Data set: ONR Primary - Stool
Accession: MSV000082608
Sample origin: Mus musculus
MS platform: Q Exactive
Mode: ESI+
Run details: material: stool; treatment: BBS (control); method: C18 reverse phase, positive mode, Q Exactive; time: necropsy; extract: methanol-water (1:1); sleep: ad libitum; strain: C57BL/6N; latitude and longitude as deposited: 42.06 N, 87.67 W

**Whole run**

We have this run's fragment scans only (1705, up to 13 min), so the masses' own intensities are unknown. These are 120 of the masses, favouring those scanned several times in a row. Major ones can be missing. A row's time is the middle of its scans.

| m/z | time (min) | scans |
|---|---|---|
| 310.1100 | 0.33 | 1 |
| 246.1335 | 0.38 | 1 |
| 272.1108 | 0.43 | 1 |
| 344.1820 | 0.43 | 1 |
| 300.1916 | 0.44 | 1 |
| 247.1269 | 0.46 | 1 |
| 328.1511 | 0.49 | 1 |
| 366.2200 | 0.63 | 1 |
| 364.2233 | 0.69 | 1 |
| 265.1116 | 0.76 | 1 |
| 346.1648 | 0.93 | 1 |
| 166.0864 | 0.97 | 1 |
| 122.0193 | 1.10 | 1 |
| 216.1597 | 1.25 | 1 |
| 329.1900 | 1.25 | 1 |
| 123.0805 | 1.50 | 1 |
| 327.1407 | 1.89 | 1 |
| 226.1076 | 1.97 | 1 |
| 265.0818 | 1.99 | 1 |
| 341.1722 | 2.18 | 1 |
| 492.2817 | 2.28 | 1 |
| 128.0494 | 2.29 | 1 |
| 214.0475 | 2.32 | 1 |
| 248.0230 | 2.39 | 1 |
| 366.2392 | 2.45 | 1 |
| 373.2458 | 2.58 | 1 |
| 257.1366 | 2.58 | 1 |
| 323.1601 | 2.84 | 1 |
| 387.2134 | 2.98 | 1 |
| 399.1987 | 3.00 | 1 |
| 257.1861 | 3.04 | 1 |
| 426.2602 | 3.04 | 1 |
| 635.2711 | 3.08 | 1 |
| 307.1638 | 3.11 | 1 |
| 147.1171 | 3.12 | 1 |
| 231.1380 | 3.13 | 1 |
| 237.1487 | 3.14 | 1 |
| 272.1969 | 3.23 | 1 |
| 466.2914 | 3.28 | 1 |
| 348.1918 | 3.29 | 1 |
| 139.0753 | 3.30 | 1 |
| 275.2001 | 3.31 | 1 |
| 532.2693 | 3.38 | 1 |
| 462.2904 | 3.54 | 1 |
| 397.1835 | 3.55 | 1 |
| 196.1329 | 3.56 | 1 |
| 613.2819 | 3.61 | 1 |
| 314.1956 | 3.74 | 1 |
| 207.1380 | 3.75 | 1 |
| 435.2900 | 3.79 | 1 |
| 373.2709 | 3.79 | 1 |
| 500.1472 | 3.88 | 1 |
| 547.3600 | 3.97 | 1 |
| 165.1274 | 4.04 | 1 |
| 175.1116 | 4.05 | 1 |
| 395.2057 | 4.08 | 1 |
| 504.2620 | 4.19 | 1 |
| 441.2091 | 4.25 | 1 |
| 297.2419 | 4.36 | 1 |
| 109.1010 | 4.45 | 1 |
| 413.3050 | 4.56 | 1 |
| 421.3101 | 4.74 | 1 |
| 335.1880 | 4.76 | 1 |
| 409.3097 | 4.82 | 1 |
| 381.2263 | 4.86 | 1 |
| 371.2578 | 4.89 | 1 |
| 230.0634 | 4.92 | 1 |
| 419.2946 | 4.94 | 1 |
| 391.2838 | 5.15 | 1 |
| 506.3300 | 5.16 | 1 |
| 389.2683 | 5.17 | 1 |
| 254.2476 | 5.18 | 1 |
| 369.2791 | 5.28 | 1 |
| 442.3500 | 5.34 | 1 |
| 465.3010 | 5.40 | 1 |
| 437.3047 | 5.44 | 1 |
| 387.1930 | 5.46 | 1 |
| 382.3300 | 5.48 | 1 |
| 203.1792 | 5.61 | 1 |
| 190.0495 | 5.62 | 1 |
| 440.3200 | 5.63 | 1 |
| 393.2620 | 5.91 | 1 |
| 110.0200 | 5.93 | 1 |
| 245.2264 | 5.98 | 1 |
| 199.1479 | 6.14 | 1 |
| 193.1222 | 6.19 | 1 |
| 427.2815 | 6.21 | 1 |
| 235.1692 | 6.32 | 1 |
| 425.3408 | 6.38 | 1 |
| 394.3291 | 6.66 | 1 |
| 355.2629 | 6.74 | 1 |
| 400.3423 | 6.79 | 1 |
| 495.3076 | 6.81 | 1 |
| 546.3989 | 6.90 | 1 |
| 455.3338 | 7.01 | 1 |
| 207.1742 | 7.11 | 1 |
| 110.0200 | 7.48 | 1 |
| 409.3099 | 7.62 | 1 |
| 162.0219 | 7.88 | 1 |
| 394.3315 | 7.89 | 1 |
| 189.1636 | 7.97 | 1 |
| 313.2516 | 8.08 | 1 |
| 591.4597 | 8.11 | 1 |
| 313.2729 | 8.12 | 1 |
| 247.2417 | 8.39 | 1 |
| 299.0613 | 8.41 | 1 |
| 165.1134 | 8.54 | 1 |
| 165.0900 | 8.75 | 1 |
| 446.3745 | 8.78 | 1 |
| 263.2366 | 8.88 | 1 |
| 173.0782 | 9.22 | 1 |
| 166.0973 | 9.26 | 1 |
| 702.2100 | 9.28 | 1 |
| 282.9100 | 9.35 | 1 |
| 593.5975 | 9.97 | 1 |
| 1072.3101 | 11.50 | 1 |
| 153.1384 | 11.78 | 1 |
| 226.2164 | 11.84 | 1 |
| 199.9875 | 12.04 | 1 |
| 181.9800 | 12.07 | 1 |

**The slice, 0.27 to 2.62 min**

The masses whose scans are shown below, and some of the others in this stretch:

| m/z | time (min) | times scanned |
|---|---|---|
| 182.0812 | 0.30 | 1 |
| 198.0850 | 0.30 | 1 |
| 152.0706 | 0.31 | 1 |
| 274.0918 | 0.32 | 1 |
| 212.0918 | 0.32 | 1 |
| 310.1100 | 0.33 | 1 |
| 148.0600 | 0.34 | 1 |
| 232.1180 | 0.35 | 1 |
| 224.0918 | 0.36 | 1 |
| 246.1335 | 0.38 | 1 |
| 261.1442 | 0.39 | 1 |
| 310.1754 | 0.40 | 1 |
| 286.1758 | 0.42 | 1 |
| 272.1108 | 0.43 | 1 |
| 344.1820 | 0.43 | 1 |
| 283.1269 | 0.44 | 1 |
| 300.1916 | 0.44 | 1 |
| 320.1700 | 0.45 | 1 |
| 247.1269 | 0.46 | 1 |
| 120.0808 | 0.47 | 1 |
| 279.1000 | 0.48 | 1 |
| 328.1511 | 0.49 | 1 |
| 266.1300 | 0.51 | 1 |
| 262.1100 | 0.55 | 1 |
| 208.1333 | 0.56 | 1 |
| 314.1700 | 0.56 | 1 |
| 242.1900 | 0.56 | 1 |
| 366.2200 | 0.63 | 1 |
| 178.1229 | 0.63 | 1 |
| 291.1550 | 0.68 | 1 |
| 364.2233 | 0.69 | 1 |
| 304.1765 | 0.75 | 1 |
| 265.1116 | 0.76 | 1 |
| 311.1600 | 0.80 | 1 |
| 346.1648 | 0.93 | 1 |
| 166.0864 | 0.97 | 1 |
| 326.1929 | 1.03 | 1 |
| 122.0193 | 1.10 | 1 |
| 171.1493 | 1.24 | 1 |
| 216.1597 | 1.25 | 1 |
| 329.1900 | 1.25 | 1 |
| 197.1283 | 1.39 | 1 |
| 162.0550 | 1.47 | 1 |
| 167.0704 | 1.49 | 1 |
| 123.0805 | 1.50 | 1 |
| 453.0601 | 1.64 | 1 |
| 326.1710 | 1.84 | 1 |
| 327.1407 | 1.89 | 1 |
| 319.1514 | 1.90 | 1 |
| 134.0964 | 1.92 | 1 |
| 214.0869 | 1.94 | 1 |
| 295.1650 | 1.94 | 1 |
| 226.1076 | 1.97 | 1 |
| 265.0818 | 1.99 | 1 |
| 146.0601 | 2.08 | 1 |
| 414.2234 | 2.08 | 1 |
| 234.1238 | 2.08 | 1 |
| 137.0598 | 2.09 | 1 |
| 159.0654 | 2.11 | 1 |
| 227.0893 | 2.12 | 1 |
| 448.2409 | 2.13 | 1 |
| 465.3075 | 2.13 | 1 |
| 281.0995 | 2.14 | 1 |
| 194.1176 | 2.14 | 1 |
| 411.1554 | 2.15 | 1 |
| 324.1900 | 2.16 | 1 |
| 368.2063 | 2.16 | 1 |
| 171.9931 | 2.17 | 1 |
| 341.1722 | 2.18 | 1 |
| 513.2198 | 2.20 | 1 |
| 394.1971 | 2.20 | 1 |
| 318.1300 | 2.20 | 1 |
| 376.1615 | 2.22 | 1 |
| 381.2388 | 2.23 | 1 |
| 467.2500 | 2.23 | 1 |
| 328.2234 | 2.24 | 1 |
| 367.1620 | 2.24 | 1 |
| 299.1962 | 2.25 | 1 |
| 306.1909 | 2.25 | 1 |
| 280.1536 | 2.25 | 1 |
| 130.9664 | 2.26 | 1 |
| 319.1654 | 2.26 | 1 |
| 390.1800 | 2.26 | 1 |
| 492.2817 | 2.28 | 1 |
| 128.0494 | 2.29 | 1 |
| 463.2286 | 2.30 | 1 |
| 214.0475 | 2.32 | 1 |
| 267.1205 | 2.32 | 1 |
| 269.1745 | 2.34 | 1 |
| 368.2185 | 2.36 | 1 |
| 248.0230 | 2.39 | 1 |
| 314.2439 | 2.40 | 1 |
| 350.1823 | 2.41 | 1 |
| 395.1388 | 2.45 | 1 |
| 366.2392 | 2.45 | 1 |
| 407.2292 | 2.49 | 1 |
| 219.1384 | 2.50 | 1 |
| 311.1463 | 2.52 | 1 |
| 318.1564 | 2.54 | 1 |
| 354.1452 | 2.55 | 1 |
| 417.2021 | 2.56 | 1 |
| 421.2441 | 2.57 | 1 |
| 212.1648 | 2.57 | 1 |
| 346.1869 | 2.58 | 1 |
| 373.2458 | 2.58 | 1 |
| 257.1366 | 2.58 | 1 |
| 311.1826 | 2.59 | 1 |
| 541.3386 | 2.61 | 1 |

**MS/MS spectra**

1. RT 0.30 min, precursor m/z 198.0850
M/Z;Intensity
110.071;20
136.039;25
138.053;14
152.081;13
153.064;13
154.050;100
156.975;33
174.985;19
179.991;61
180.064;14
Ion formula probably C6H13N3NaO3+. This scan alone may not settle the call. Some main peaks are unassigned, so the spectrum may be mixed.

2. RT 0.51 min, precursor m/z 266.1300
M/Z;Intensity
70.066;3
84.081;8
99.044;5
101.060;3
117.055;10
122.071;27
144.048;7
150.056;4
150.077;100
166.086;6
By mass alone: 122.071 C6H8N3+, 84.081 C5H10N+.

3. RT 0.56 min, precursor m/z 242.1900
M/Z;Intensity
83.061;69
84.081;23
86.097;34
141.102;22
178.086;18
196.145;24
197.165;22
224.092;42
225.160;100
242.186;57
By mass alone: 86.097 C5H12N+, 84.081 C5H10N+. Often a marker: 86.097 (leucine or isoleucine immonium), 84.081 (lysine or pipecolate immonium); isomers are possible.

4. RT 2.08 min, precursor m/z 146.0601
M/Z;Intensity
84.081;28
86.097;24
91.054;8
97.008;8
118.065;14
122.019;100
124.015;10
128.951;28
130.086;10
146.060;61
Composition C9H8NO+; not identified further. This scan alone may not settle the call. Some main peaks are unassigned, so the spectrum may be mixed.

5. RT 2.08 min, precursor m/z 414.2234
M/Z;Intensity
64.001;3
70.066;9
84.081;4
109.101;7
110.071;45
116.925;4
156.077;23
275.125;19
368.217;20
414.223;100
C19H32N3O7+; most likely C19H31N3O7 as [M+H]+. No structure assigned. Class: Carboxylic acids and derivatives. This scan alone may not settle the call.
Assigned peaks:
- 70.066 C4H8N+
- 84.081 C5H10N+
- 109.101 C8H13+
- 110.071 C5H8N3+
- 156.077 C6H10N3O2+
- 275.125 C11H19N2O6+ (loss of C8H13NO)
- 368.217 C18H30N3O5+ (loss of CH2O2)
- 414.223 C19H32N3O7+ precursor

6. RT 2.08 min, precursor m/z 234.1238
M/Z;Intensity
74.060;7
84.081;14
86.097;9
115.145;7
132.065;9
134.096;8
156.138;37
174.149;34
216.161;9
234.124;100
Composition C12H16N3O2+; not identified further. This scan alone may not settle the call.

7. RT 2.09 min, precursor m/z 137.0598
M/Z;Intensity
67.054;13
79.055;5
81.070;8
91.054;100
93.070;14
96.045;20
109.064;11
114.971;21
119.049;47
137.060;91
Tentatively Phenylacetic acid, O=C(O)Cc1ccccc1 (C8H8O2, [M+H]+).
Assigned peaks:
- 67.054 C5H7+ (loss of C3H2O2)
- 79.055 C6H7+ (loss of C2H2O2)
- 81.070 C6H9+ (loss of C2O2)
- 91.054 C7H7+ (loss of CH2O2)
- 93.070 C7H9+ (loss of CO2)
- 109.064 C7H9O+ (loss of CO)
- 119.049 C8H7O+ (loss of H2O)
- 137.060 C8H9O2+ precursor
Possible structures for C8H8O2 [M+H]+ (probability):
- Phenylacetic acid, O=C(O)Cc1ccccc1: 0.60
- 2'-Hydroxyacetophenone, CC(=O)c1ccccc1O: 0.03
- not listed: 0.37

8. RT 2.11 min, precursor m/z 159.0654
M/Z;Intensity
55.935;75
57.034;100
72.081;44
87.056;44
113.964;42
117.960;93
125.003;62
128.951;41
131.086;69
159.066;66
By mass alone: 87.056 C3H7N2O+, 57.034 C3H5O+.

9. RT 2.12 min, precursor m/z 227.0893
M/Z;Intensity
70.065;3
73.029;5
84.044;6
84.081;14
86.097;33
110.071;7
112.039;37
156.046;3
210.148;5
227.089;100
By mass alone: 110.071 C5H8N3+, 84.081 C5H10N+, 84.044 C4H6NO+, 73.029 C3H5O2+, 70.065 C4H8N+. Often a marker: 110.071 (histidine immonium), 84.081 (lysine or pipecolate immonium), 84.044 (glutamate or glutamine fragment); isomers are possible.

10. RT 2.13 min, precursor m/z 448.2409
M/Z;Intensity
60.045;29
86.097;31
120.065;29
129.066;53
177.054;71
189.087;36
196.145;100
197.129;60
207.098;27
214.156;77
By mass alone: 129.066 C5H9N2O2+, 120.065 C4H10NO3+, 86.097 C5H12N+, 60.045 C2H6NO+. Often a marker: 86.097 (leucine or isoleucine immonium); isomers are possible. Tentative formulas, best first: C21H35N3NaO6+ 0.28.

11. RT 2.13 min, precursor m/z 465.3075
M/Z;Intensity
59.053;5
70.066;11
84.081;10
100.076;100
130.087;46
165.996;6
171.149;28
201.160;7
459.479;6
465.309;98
C24H41N4O5+; most likely C24H40N4O5 as [M+H]+. No structure assigned. This scan alone may not settle the call.
Assigned peaks:
- 70.066 C4H8N+
- 84.081 C5H10N+
- 100.076 C5H10NO+
- 130.087 C6H12NO2+
- 171.149 C9H19N2O+
- 201.160 C10H21N2O2+
- 465.309 C24H41N4O5+ precursor

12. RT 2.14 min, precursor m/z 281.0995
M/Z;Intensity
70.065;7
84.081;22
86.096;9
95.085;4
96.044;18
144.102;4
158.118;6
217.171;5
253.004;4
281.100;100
Ion formula probably C10H13N6O4+. This scan alone may not settle the call.
Assigned peaks:
- 70.065 C4H8N+
- 84.081 C5H10N+ (loss of C5H3N5O4)
- 96.044 C5H6NO+ (loss of C5H7N5O3)
- 281.100 C10H13N6O4+ precursor
Possible structures for C10H12N6O4 [M+H]+ (probability):
- 3-hydroxy-2-(7H-purin-6-ylcarbamoylamino)butanoic acid, CC(O)C(NC(=O)Nc1ncnc2nc[nH]c12)C(=O)O: 0.35
- not listed: 0.65

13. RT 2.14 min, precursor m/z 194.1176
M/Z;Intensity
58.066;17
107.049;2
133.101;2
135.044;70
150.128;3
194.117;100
[M]+ of C11H16NO2; a weak lead is (4-carboxyphenyl)methyl-trimethylazanium, C[N+](C)(C)Cc1ccc(C(=O)O)cc1 or something close to it.
Assigned peaks:
- 58.066 C3H8N+ (loss of C8H8O2)
- 135.044 C8H7O2+ (loss of C3H9N)
- 150.128 C10H16N+ (loss of CO2)
- 194.117 C11H16NO2+ precursor
Possible structures for C11H16NO2 [M]+ (probability):
- (4-carboxyphenyl)methyl-trimethylazanium, C[N+](C)(C)Cc1ccc(C(=O)O)cc1: 0.50
- (3-carboxyphenyl)methyl-trimethylazanium, C[N+](C)(C)Cc1cccc(C(=O)O)c1: 0.06
- not listed: 0.44

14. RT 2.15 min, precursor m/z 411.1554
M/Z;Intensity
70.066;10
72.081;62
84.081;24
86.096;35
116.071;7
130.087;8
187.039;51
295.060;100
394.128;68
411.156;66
Tentative formulas, best first: C22H23N2O6+ 0.76; C20H25ClN4NaO2+ 0.13. If C22H23N2O6+: assigned ions: 394.128 C22H20NO6+, 295.060 C17H11O5+, 187.039 C11H7O3+, 130.087 C6H12NO2+, 116.071 C5H10NO2+, 86.096 C5H12N+, 84.081 C5H10N+, 72.081 C4H10N+, 70.066 C4H8N+.

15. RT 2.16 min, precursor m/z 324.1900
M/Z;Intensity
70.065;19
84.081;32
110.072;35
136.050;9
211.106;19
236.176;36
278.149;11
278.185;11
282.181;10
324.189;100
C14H27N3NaO4+; most likely C14H27N3O4 as [M+Na]+. No structure assigned. This scan alone may not settle the call.
Assigned peaks:
- 70.065 C4H8N+
- 84.081 C5H10N+
- 110.072 C5H8N3+
- 136.050 C6H6N3O+
- 211.106 C8H16N2NaO3+ (loss of C6H11NO)
- 236.176 C13H22N3O+
- 278.185 C13H25N3NaO2+ (loss of CH2O2)
- 282.181 C14H24N3O3+
- 324.189 C14H27N3NaO4+ precursor

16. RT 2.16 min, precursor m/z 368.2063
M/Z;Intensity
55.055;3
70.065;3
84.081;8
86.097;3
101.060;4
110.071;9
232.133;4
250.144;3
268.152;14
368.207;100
Ion formula probably C19H30NO6+. This ion alone may not settle the call.
Assigned peaks:
- 55.055 C4H7+
- 70.065 C4H8N+
- 84.081 C5H10N+
- 86.097 C5H12N+
- 101.060 C5H9O2+
- 232.133 C14H18NO2+ (loss of C5H12O4)
- 250.144 C14H20NO3+ (loss of C5H10O3)
- 368.207 C19H30NO6+ precursor

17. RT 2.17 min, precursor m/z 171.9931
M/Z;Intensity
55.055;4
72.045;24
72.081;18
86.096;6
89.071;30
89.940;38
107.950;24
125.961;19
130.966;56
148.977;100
Likely inorganic or metal-containing ion.

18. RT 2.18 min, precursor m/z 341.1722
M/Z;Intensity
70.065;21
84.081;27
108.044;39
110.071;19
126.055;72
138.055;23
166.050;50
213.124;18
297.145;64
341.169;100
Ion formula probably C16H25N2O6+. This scan alone may not settle the call.
Assigned peaks:
- 70.065 C4H8N+
- 84.081 C5H10N+
- 108.044 C6H6NO+
- 126.055 C6H8NO2+
- 138.055 C7H8NO2+
- 166.050 C8H8NO3+ (loss of C8H17NO3)
- 213.124 C10H17N2O3+ (loss of C6H8O3)
- 297.145 C14H21N2O5+ (loss of C2H4O)
- 341.169 C16H25N2O6+ precursor
Possible structures for C16H24N2O6 [M+H]+ (probability):
- Miridesap, O=C(O)C1CCCN1C(=O)CCCCC(=O)N1CCCC1C(=O)O: 0.31
- not listed: 0.69

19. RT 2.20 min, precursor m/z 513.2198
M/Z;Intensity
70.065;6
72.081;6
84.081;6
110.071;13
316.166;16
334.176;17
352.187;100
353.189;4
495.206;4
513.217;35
By mass alone: 110.071 C5H8N3+, 84.081 C5H10N+, 72.081 C4H10N+, 70.065 C4H8N+.

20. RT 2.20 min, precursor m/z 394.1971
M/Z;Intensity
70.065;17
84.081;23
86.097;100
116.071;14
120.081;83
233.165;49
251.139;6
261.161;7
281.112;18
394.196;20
[M+H]+ of C19H27N3O6; a weak lead is Ile-Phe-Asp, CCC(C)C(N)C(=O)NC(Cc1ccccc1)C(=O)NC(CC(=O)O)C(=O)O or something close to it. Class: Carboxylic acids and derivatives.
Assigned peaks:
- 70.065 C4H8N+
- 84.081 C5H10N+
- 86.097 C5H12N+
- 116.071 C5H10NO2+
- 120.081 C8H10N+
- 233.165 C14H21N2O+ (loss of C5H7NO5)
- 251.139 C13H19N2O3+ (loss of C6H9NO3)
- 261.161 C15H21N2O2+ (loss of C4H7NO4)
- 281.112 C13H17N2O5+ (loss of C6H11NO)
- 394.196 C19H28N3O6+ precursor

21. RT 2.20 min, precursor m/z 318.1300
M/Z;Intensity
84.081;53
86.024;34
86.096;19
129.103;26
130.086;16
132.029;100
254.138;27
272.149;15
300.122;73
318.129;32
By mass alone: 130.086 C6H12NO2+, 129.103 C6H13N2O+, 86.096 C5H12N+, 86.024 C3H4NO2+, 84.081 C5H10N+. Often a marker: 86.096 (leucine or isoleucine immonium), 84.081 (lysine or pipecolate immonium); isomers are possible.

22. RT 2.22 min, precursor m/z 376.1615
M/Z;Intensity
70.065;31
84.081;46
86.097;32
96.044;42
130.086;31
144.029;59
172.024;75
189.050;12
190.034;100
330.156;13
Losses from the precursor: CH2O2 to 330.156. By mass alone: 144.029 C5H6NO4+, 130.086 C6H12NO2+, 96.044 C5H6NO+, 86.097 C5H12N+, 84.081 C5H10N+, 70.065 C4H8N+. Often a marker: 86.097 (leucine or isoleucine immonium), 84.081 (lysine or pipecolate immonium), 70.065 (proline immonium); isomers are possible. Tentative formulas, best first: C16H26NO9+ 0.24.

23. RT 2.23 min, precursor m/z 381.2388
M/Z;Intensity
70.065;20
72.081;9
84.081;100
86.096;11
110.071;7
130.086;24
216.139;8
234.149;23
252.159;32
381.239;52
By mass alone: 130.086 C6H12NO2+, 110.071 C5H8N3+, 86.096 C5H12N+, 84.081 C5H10N+, 72.081 C4H10N+, 70.065 C4H8N+. Often a marker: 84.081 (lysine or pipecolate immonium), 70.065 (proline immonium); isomers are possible. Tentative formulas, best first: C20H33N2O5+ 0.35.

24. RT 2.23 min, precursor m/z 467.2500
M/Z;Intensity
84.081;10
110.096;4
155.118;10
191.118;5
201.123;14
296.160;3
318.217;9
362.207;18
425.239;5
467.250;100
Ion formula probably C22H35N4O7+. This scan alone may not settle the call.
Assigned peaks:
- 84.081 C5H10N+
- 110.096 C7H12N+
- 155.118 C8H15N2O+
- 191.118 C11H15N2O+
- 201.123 C9H17N2O3+
- 296.160 C14H22N3O4+ (loss of C8H13NO3)
- 318.217 C18H28N3O2+ (loss of C4H7NO5)
- 362.207 C19H28N3O4+ (loss of C3H7NO3)
- 425.239 C20H33N4O6+ (loss of C2H2O)
- 467.250 C22H35N4O7+ precursor

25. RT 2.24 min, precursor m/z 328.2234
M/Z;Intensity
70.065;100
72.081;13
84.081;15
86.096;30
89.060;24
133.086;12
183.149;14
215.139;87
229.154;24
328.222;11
C16H30N3O4+; most likely C16H29N3O4 as [M+H]+. No structure assigned.
Assigned peaks:
- 70.065 C4H8N+
- 72.081 C4H10N+
- 84.081 C5H10N+
- 86.096 C5H12N+
- 183.149 C10H19N2O+ (loss of C6H11NO3)
- 215.139 C10H19N2O3+ (loss of C6H11NO)
- 229.154 C11H21N2O3+ (loss of C5H9NO)
- 328.222 C16H30N3O4+ precursor
Possible structures for C16H29N3O4 [M+H]+ (probability):
- Ile-Pro-Val, CCC(C)C(N)C(=O)N1CCCC1C(=O)NC(C(=O)O)C(C)C: 0.28
- Leu-Pro-Val, CC(C)CC(N)C(=O)N1CCCC1C(=O)NC(C(=O)O)C(C)C: 0.10
- CCC(C)C(NC(=O)C1CCCN1C(=O)C(N)C(C)C)C(=O)O: 0.03
- not listed: 0.59

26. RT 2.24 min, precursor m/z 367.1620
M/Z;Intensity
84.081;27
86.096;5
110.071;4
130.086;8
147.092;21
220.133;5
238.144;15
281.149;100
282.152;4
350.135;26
Ion formula probably C16H23N4O6+. This scan alone may not settle the call.
Assigned peaks:
- 84.081 C5H10N+
- 86.096 C5H12N+
- 130.086 C6H12NO2+
- 147.092 C9H11N2+
- 220.133 C13H18NO2+ (loss of C3H5N3O4)
- 238.144 C13H20NO3+ (loss of C3H3N3O3)
- 281.149 C14H21N2O4+ (loss of C2H2N2O2)
- 350.135 C16H20N3O6+ (loss of NH3)

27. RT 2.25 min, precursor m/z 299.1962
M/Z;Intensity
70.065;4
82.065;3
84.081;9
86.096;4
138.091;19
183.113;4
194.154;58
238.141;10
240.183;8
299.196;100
Ion formula probably C15H27N2O4+.
Assigned peaks:
- 70.065 C4H8N+
- 82.065 C5H8N+
- 84.081 C5H10N+
- 86.096 C5H12N+
- 138.091 C8H12NO+ (loss of C7H15NO3)
- 183.113 C9H15N2O2+ (loss of C6H12O2)
- 194.154 C12H20NO+ (loss of C3H7NO3)
- 299.196 C15H27N2O4+ precursor

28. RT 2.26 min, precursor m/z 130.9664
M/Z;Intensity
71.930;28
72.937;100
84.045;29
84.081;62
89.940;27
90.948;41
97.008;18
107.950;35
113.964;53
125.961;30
Likely inorganic or metal-containing ion.

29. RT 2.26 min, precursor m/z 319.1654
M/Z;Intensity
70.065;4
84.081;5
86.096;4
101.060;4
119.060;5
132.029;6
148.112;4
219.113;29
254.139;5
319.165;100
Ion formula probably C17H23N2O4+. This scan alone may not settle the call.
Assigned peaks:
- 70.065 C4H8N+
- 84.081 C5H10N+
- 86.096 C5H12N+
- 101.060 C5H9O2+
- 119.060 C7H7N2+
- 132.029 C4H6NO4+ (loss of C13H17N)
- 148.112 C10H14N+ (loss of C7H9NO4)
- 219.113 C12H15N2O2+ (loss of C5H8O2)
- 254.139 C13H20NO4+ (loss of C4H3N)
- 319.165 C17H23N2O4+ precursor

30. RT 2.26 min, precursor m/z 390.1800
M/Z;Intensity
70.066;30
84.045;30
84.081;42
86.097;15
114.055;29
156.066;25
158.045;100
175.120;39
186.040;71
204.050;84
By mass alone: 156.066 C7H10NO3+, 114.055 C5H8NO2+, 86.097 C5H12N+, 84.081 C5H10N+, 84.045 C4H6NO+, 70.066 C4H8N+. Often a marker: 84.081 (lysine or pipecolate immonium), 84.045 (glutamate or glutamine fragment), 70.066 (proline immonium); isomers are possible.

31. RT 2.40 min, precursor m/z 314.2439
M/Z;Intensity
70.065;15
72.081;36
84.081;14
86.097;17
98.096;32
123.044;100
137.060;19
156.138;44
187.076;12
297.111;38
By mass alone: 156.138 C9H18NO+, 98.096 C6H12N+, 86.097 C5H12N+, 84.081 C5H10N+, 72.081 C4H10N+, 70.065 C4H8N+. Often a marker: 86.097 (leucine or isoleucine immonium), 70.065 (proline immonium); isomers are possible.

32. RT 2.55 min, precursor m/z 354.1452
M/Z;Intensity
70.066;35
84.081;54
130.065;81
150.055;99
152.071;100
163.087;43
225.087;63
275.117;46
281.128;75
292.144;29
Tentatively Cc1ncc(CO)c(C2NC(C(=O)O)Cc3c2[nH]c2ccccc32)c1O (C19H19N3O4, [M+H]+).
Assigned peaks:
- 70.066 C4H8N+
- 84.081 C5H10N+
- 130.065 C9H8N+
- 150.055 C8H8NO2+
- 152.071 C8H10NO2+
- 163.087 C9H11N2O+ (loss of C10H9NO3)
- 225.087 C10H13N2O4+ (loss of C9H7N)
- 281.128 C17H17N2O2+ (loss of C2H3NO2)
- 292.144 C18H18N3O+ (loss of CH2O3)
Possible structures for C19H19N3O4 [M+H]+ (probability):
- Cc1ncc(CO)c(C2NC(C(=O)O)Cc3c2[nH]c2ccccc32)c1O: 0.52
- not listed: 0.48

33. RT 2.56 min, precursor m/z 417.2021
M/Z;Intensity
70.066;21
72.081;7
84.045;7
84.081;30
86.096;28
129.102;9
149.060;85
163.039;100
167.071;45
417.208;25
By mass alone: 129.102 C6H13N2O+, 86.096 C5H12N+, 84.081 C5H10N+, 84.045 C4H6NO+, 72.081 C4H10N+, 70.066 C4H8N+. Often a marker: 86.096 (leucine or isoleucine immonium), 84.081 (lysine or pipecolate immonium), 70.066 (proline immonium); isomers are possible. Tentative formulas, best first: C22H29N2O6+ 0.46.

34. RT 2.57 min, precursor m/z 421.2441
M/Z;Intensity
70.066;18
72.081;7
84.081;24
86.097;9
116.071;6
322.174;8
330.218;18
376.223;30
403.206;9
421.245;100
Losses from the precursor: CH3NO to 376.223. By mass alone: 116.071 C5H10NO2+, 86.097 C5H12N+, 84.081 C5H10N+, 72.081 C4H10N+, 70.066 C4H8N+. Often a marker: 86.097 (leucine or isoleucine immonium), 84.081 (lysine or pipecolate immonium), 70.066 (proline immonium); isomers are possible. Tentative formulas, best first: C21H33N4O5+ 0.10.

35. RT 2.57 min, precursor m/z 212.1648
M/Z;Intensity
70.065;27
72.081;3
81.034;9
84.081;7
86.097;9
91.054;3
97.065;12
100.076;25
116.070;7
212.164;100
Composition C12H22NO2+; not identified further. This scan alone may not settle the call.
Assigned peaks:
- 70.065 C4H8N+ (loss of C8H14O2)
- 72.081 C4H10N+ (loss of C8H12O2)
- 81.034 C5H5O+ (loss of C7H17NO)
- 84.081 C5H10N+ (loss of C7H12O2)
- 86.097 C5H12N+ (loss of C7H10O2)
- 91.054 C7H7+
- 97.065 C6H9O+ (loss of C6H13NO)
- 100.076 C5H10NO+ (loss of C7H12O)
- 116.070 C5H10NO2+ (loss of C7H12)
- 212.164 C12H22NO2+ precursor
Possible structures for C12H18O2 [M+NH4]+ (probability):
- 2-Octanoylfuran, CCCCCCCC(=O)c1ccco1: 0.10
- not listed: 0.90

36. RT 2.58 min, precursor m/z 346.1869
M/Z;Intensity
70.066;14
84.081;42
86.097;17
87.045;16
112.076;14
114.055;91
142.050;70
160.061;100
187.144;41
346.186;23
By mass alone: 160.061 C6H10NO4+, 142.050 C6H8NO3+, 114.055 C5H8NO2+, 112.076 C6H10NO+, 87.045 C4H7O2+, 86.097 C5H12N+, 84.081 C5H10N+, 70.066 C4H8N+. Often a marker: 86.097 (leucine or isoleucine immonium), 84.081 (lysine or pipecolate immonium); isomers are possible.

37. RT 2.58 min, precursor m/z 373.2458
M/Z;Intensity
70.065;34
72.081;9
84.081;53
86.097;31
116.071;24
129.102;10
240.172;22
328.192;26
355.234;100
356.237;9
Ion formula probably C22H33N2O3+.
Assigned peaks:
- 70.065 C4H8N+
- 72.081 C4H10N+
- 84.081 C5H10N+
- 86.097 C5H12N+
- 116.071 C5H10NO2+
- 129.102 C6H13N2O+

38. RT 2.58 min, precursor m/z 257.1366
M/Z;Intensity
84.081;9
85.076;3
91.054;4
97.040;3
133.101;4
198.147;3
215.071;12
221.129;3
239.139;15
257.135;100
Ion formula probably C16H18NO2+. The selected precursor is its M+1 isotope peak.

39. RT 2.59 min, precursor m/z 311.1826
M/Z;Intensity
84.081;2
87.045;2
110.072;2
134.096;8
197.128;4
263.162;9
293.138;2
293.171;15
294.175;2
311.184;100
Losses from the precursor: H2O to 293.171. By mass alone: 134.096 C9H12N+, 87.045 C4H7O2+, 84.081 C5H10N+.

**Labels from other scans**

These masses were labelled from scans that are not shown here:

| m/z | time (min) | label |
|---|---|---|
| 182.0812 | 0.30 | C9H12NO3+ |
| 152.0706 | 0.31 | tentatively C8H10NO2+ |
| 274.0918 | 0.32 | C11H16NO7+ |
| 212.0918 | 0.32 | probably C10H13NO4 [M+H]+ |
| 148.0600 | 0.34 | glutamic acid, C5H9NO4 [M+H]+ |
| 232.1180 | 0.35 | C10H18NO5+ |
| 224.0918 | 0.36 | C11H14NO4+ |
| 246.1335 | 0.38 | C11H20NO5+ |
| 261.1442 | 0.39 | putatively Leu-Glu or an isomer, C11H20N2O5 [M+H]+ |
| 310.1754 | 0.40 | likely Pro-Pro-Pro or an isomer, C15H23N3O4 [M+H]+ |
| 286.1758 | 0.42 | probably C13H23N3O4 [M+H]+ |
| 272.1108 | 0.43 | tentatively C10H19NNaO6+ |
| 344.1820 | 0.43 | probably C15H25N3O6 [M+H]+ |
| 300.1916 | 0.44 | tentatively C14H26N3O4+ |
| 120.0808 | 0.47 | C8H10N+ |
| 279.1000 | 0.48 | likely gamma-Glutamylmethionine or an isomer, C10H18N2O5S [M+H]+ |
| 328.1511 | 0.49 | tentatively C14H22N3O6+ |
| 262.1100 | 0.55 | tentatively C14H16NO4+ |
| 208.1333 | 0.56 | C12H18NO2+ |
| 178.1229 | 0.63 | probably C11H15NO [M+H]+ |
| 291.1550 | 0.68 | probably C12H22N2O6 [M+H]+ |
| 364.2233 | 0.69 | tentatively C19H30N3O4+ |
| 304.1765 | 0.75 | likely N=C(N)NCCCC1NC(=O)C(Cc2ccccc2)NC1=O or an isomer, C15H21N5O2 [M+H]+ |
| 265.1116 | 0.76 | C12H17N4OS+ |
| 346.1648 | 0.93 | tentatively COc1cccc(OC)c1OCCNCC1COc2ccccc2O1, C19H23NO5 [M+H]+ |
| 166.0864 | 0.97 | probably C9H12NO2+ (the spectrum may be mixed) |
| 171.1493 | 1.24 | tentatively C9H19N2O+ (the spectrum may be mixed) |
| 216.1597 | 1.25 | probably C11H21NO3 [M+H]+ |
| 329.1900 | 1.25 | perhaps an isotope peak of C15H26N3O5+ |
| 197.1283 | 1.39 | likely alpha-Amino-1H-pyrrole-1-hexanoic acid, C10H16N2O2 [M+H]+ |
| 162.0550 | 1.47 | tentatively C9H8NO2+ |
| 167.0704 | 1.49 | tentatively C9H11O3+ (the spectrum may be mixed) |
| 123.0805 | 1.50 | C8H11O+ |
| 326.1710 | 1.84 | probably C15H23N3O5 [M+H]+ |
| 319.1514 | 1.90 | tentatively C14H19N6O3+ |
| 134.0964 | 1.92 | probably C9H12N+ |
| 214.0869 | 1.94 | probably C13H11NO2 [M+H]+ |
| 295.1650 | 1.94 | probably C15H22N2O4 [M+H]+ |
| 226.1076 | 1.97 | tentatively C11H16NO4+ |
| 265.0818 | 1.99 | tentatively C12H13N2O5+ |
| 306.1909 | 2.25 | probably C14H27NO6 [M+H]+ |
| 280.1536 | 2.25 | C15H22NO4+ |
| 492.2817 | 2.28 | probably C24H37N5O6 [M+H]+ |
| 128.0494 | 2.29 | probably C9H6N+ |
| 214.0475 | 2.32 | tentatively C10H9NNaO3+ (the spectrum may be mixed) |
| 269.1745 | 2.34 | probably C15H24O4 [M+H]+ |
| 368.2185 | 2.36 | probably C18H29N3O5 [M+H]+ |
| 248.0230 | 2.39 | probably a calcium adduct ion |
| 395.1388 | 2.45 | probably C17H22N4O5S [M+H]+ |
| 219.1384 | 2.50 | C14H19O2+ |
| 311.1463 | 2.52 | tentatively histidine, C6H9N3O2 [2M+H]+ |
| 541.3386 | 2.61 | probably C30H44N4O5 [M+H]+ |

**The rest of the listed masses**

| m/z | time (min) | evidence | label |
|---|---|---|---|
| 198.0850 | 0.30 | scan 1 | tentatively C6H13N3NaO3+ (the spectrum may be mixed) |
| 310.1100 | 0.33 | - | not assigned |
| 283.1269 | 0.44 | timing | probably [M+Na]+ of the molecule that gives 261.1442 (putatively Leu-Glu or an isomer) |
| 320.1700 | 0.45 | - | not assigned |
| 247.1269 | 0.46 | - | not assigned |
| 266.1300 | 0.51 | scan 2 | not assigned |
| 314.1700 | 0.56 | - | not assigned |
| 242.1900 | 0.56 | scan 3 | not assigned |
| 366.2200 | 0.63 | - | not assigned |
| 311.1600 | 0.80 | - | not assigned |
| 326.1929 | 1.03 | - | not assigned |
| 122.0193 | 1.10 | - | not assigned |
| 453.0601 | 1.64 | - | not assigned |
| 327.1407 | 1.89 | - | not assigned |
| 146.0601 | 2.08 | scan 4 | probably C9H8NO+ (the spectrum may be mixed) |
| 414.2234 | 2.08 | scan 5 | probably C19H31N3O7 [M+H]+ |
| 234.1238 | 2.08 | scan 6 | probably C12H16N3O2+ |
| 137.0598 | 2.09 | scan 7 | tentatively Phenylacetic acid, C8H8O2 [M+H]+ |
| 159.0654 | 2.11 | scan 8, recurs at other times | not assigned (perhaps background, or a peak's tail) |
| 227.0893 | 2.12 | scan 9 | not assigned |
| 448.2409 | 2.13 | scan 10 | not assigned |
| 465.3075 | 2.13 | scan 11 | probably C24H40N4O5 [M+H]+ |
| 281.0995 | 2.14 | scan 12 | tentatively C10H13N6O4+ |
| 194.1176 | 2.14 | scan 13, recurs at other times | tentatively (4-carboxyphenyl)methyl-trimethylazanium or an isomer, C11H16NO2 [M]+, usually a lab contaminant (perhaps background, or a peak's tail) |
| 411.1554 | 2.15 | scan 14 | not assigned |
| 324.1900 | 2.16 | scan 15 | probably C14H27N3O4 [M+Na]+ |
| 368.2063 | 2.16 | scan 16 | tentatively C19H30NO6+ |
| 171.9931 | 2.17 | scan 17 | probably an inorganic or metal-containing ion |
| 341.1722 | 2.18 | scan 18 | tentatively C16H25N2O6+ |
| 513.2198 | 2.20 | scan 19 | not assigned |
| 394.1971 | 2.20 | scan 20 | tentatively Ile-Phe-Asp or an isomer, C19H27N3O6 [M+H]+ |
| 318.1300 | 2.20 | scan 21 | not assigned |
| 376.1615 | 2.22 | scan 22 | not assigned |
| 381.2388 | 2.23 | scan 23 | not assigned |
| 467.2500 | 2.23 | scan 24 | tentatively C22H35N4O7+ |
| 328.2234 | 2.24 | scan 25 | probably C16H29N3O4 [M+H]+ |
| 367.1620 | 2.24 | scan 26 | tentatively C16H23N4O6+ |
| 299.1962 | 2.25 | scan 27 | tentatively C15H27N2O4+ |
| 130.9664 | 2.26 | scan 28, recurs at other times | probably an inorganic or metal-containing ion (perhaps background, or a peak's tail) |
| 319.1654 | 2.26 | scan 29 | tentatively C17H23N2O4+ |
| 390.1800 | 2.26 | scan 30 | not assigned |
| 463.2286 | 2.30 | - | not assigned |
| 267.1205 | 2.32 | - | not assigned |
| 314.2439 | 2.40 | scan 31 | not assigned |
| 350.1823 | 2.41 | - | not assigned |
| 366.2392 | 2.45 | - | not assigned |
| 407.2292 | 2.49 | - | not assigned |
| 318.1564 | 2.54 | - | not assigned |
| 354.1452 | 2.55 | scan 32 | tentatively Cc1ncc(CO)c(C2NC(C(=O)O)Cc3c2[nH]c2ccccc32)c1O, C19H19N3O4 [M+H]+ |
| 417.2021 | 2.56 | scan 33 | not assigned |
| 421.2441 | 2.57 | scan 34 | not assigned |
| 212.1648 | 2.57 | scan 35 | probably C12H22NO2+ |
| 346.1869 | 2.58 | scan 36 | not assigned |
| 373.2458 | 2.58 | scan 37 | tentatively C22H33N2O3+ |
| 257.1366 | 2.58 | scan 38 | perhaps an isotope peak of C16H18NO2+ |
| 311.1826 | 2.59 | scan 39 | not assigned |

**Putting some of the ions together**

- At 0.39 min, 2 masses probably come from one molecule, putatively Leu-Glu or an isomer (C11H20N2O5): 261.1442 [M+H]+ and 283.1269 [M+Na]+.